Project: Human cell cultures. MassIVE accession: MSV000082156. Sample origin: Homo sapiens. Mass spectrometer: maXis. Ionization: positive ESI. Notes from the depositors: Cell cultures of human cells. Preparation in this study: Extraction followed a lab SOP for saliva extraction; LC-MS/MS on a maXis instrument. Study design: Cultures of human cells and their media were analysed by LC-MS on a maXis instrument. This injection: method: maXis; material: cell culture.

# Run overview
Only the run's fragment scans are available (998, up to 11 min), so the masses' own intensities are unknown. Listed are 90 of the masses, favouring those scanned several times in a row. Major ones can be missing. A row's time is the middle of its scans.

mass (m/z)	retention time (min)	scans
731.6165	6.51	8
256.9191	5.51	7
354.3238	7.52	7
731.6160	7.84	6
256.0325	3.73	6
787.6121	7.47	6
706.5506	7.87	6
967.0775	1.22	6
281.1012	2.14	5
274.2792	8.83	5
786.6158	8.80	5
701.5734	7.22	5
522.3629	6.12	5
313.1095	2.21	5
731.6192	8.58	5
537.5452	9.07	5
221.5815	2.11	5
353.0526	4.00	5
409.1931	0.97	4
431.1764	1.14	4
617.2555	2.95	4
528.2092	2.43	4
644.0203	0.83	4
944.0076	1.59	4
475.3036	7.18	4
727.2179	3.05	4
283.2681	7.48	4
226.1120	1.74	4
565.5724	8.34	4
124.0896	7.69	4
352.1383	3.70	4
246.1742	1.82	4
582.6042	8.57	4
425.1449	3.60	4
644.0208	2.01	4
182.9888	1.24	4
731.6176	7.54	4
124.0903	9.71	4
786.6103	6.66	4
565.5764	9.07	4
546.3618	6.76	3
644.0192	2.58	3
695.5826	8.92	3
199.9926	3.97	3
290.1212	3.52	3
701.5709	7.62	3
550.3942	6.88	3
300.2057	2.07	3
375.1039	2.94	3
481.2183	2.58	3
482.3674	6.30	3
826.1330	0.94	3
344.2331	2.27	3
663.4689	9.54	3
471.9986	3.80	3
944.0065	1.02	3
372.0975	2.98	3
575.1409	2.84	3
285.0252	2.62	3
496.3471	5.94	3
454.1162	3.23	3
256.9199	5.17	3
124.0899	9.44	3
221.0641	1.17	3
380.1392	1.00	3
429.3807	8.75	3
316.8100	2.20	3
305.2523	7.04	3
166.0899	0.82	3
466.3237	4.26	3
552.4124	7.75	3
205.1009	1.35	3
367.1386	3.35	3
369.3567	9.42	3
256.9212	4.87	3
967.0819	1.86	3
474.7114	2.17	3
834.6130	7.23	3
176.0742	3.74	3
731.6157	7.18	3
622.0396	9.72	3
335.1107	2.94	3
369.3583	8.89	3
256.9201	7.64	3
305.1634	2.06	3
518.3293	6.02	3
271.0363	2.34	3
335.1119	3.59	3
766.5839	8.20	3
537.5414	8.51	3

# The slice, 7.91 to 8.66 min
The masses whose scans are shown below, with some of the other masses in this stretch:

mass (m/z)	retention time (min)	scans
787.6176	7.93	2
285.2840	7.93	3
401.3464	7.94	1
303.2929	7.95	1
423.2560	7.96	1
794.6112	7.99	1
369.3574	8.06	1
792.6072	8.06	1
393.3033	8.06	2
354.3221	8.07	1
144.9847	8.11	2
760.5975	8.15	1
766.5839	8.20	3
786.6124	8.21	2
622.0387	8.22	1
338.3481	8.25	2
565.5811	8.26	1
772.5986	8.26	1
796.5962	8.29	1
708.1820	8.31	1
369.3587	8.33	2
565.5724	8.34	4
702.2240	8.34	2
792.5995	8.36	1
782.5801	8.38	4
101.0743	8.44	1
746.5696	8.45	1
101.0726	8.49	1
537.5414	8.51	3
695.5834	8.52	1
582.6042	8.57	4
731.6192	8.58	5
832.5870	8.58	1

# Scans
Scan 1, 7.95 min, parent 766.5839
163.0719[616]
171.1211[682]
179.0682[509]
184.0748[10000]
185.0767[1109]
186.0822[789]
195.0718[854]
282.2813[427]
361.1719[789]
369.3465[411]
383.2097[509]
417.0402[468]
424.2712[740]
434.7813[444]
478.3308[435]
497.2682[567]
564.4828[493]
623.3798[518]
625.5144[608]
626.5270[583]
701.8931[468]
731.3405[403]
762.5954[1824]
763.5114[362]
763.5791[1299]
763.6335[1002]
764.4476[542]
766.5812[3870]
ether phosphatidylcholine; PC O-36:5; C44H80NO7P; [M+H]+.
Peaks:
  282.2813 C18H36NO+
  478.3308 C24H49NO6P+
  497.2682 C26H42O7P+
  626.5270 C37H73NO4P+
  766.5812 C44H81NO7P+ (precursor)

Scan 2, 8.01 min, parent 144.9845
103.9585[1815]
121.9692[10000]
Best ion formula, uncertain: C5H2N2NaS+. A better scan would help confirm this. Much of the strong signal is not assigned to this ion.

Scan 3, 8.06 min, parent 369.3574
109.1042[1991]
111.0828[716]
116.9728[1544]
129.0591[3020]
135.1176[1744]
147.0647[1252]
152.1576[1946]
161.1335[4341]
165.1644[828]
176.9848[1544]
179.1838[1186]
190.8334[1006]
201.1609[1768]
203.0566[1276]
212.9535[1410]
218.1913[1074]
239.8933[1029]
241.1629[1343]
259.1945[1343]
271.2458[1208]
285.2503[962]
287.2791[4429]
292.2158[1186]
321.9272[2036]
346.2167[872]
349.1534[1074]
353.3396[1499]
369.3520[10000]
By mass alone: 161.1335 C12H17+, 111.0828 C7H11O+. No formula scored well. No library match.

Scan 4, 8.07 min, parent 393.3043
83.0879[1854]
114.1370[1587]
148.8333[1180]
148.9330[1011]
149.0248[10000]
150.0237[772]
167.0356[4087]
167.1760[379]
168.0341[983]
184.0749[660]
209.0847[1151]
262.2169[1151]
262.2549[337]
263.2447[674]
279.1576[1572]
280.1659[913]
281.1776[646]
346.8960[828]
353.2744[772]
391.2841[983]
Best ion formula, uncertain: C22H42NaO4+. A better scan would help confirm this.

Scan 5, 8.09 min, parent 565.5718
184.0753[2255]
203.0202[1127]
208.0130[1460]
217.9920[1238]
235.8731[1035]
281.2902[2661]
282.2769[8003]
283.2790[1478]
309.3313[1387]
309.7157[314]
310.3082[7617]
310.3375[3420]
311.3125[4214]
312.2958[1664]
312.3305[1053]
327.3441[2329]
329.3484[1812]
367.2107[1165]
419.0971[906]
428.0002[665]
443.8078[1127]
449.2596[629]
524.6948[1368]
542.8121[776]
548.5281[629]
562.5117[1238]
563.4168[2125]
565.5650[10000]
Composition C36H73N2O2+; not identified further. A better scan would help confirm this.

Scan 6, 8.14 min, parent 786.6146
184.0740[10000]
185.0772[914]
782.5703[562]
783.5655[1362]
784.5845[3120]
Composition C44H85NO8P+; not identified further. Likely class: Glycerophospholipids.
Peaks:
  184.0740 C5H15NO4P+

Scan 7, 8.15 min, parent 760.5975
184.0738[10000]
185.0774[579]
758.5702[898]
C42H83NO8P+; most likely C42H82NO8P as [M+H]+. No structure assigned. Likely class: Glycerophospholipids.
Peaks:
  184.0738 C5H15NO4P+

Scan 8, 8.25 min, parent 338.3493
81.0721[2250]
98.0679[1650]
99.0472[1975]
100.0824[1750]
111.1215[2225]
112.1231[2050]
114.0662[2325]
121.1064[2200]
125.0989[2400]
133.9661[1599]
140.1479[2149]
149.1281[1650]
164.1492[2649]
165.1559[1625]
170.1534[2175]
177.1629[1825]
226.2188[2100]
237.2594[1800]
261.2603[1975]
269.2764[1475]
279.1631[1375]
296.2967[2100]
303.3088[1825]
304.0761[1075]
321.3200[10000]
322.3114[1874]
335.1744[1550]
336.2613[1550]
Neutral losses: NH3 to 321.3200, H2O + NH3 to 303.3088. No formula scored well. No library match.

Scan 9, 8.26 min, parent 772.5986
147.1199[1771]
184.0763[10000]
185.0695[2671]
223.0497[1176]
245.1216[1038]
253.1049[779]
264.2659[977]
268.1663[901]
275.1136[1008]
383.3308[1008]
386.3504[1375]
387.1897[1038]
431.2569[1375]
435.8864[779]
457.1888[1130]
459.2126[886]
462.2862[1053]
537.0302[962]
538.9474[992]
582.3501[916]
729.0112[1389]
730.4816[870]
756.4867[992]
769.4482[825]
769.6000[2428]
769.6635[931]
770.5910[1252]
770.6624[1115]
Best ion formula, uncertain: C43H83NO8P+.
Peaks:
  184.0763 C12H10NO+
  253.1049 C20H13+
  268.1663 C11H27NO4P+
  383.3308 C27H43O+
  431.2569 C22H40O6P+

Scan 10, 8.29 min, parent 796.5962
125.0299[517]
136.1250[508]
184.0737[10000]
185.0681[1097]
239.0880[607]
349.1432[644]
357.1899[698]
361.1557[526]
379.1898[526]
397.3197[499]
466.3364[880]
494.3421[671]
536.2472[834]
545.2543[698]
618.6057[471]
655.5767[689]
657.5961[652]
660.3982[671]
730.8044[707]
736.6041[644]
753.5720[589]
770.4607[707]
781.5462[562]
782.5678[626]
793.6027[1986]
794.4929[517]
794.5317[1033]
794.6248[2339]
Best ion formula, uncertain: C45H83NO8P+. A better scan would help confirm this.
Peaks:
  184.0737 C5H15NO4P+
  239.0880 C19H11+
  361.1557 C20H26O4P+
  494.3421 C28H49NO4P+
  618.6057 C44H76N+
  782.5678 C44H81NO8P+

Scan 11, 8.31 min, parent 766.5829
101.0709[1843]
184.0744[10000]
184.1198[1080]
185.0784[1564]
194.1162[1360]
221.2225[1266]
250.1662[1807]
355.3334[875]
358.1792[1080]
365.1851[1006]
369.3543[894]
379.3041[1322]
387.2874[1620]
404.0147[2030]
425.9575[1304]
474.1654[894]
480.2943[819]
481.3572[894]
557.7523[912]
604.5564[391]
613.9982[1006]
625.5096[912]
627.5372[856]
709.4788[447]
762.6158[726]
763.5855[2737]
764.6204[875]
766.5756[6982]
[M+H]+ of PC O-36:5, C44H80NO7P (rule-based lipid annotation).
Peaks:
  369.3543 C27H45+
  387.2874 C25H39O3+
  627.5372 C41H71O4+
  766.5756 C44H81NO7P+ (precursor)

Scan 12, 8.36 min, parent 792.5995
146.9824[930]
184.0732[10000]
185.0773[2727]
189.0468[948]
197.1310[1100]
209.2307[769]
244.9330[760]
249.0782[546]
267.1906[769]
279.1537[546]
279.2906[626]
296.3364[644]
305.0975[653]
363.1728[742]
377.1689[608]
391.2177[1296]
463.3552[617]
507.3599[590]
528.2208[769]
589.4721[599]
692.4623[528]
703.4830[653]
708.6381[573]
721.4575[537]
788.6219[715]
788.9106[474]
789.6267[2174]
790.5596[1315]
Tentatively the lipid PC O-38:6 (C46H82NO7P, [M+H]+).
Peaks:
  184.0732 C5H15NO4P+
  197.1310 C8H22O3P+
  463.3552 C25H52O5P+
  507.3599 C30H52O4P+
  692.4623 C39H67NO7P+

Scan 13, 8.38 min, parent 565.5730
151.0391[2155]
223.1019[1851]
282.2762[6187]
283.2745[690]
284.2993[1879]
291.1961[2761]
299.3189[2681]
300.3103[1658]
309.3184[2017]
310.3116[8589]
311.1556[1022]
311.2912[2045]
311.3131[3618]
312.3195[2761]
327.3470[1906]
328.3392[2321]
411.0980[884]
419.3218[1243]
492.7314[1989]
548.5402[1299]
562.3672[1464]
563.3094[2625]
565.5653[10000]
Composition C36H73N2O2+; not identified further. A better scan would help confirm this. Much of the strong signal is not assigned to this ion.

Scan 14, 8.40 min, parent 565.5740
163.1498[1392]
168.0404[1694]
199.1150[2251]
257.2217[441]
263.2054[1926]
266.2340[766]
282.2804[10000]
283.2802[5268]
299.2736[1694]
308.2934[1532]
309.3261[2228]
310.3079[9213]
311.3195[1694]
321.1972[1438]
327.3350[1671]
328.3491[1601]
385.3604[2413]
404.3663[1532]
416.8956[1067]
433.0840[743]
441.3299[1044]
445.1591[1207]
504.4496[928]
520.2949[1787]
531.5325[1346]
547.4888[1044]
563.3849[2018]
Composition C36H73N2O2+; not identified further. A better scan would help confirm this.

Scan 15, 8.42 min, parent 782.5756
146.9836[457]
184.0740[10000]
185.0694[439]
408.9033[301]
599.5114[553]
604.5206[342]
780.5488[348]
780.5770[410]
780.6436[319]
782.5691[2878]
Likely the lipid PC 36:4 (C44H80NO8P, [M+H]+).
Peaks:
  146.9836 C4H4O4P+
  184.0740 C5H15NO4P+
  599.5114 C39H67O4+
  782.5691 C44H81NO8P+ (precursor)

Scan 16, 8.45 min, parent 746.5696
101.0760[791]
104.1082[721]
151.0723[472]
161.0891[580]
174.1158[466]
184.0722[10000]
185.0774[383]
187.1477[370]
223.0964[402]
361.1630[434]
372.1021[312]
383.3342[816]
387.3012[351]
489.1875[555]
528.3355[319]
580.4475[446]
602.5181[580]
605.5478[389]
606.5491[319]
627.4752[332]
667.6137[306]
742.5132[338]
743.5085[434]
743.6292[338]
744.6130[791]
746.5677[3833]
C41H81NO8P+; most likely C41H80NO8P as [M+H]+. No structure assigned. Likely class: Glycerophospholipids.
Peaks:
  104.1082 C5H14NO+
  184.0722 C5H15NO4P+
  223.0964 C12H15O4+
  383.3342 C27H43O+
  602.5181 C38H68NO4+
  746.5677 C41H81NO8P+ (precursor)

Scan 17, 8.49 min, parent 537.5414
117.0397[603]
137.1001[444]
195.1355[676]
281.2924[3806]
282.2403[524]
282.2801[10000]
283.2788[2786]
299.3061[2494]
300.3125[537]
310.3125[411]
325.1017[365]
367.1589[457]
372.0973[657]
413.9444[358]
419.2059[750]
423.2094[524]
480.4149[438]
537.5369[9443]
Tentatively N-[2-(hexadecanoylamino)ethyl]hexadecanamide, CCCCCCCCCCCCCCCC(=O)NCCNC(=O)CCCCCCCCCCCCCCC or a related isomer (C34H68N2O2, [M+H]+). Likely class: Fatty Acyls. A better scan would help confirm this.
Peaks:
  282.2801 C18H36NO+
  283.2788 C17H35N2O+
  299.3061 C18H39N2O+
  310.3125 C20H40NO+
  537.5369 C34H69N2O2+ (precursor)

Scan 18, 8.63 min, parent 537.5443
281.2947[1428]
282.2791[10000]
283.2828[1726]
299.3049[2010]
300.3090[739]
Tentatively N-[2-(hexadecanoylamino)ethyl]hexadecanamide, CCCCCCCCCCCCCCCC(=O)NCCNC(=O)CCCCCCCCCCCCCCC or a related isomer (C34H68N2O2, [M+H]+). Likely class: Fatty Acyls.
Peaks:
  281.2947 C18H37N2+
  282.2791 C18H36NO+
  299.3049 C18H39N2O+

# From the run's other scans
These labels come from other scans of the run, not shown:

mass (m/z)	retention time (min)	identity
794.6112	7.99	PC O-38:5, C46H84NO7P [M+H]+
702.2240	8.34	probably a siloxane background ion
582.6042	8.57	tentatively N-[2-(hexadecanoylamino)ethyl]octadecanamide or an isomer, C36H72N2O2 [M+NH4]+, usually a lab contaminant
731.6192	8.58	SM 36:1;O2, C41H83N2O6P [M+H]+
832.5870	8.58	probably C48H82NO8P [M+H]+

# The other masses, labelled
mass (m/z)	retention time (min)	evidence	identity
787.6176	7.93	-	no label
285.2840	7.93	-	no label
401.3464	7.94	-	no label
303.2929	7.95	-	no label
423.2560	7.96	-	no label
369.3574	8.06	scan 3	no label
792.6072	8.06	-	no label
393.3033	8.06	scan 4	tentatively C22H42NaO4+
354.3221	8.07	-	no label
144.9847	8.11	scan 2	tentatively C5H2N2NaS+ (the spectrum may be mixed)
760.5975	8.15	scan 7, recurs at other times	probably C42H82NO8P [M+H]+ (perhaps background, or a peak's tail)
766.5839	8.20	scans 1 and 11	PC O-36:5, C44H80NO7P [M+H]+
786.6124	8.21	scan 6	C44H85NO8P+
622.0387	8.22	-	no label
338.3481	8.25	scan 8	no label
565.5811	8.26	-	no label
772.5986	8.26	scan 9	tentatively C43H83NO8P+
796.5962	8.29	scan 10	tentatively C45H83NO8P+
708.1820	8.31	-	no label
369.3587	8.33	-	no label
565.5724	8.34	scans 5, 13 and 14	probably C36H73N2O2+
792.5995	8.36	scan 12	tentatively PC O-38:6, C46H82NO7P [M+H]+
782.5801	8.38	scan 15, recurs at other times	likely PC 36:4, C44H80NO8P [M+H]+ (perhaps background, or a peak's tail)
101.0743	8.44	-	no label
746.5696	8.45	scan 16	probably C41H80NO8P [M+H]+
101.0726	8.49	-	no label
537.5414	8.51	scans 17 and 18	tentatively N-[2-(hexadecanoylamino)ethyl]hexadecanamide or an isomer, C34H68N2O2 [M+H]+, usually a lab contaminant
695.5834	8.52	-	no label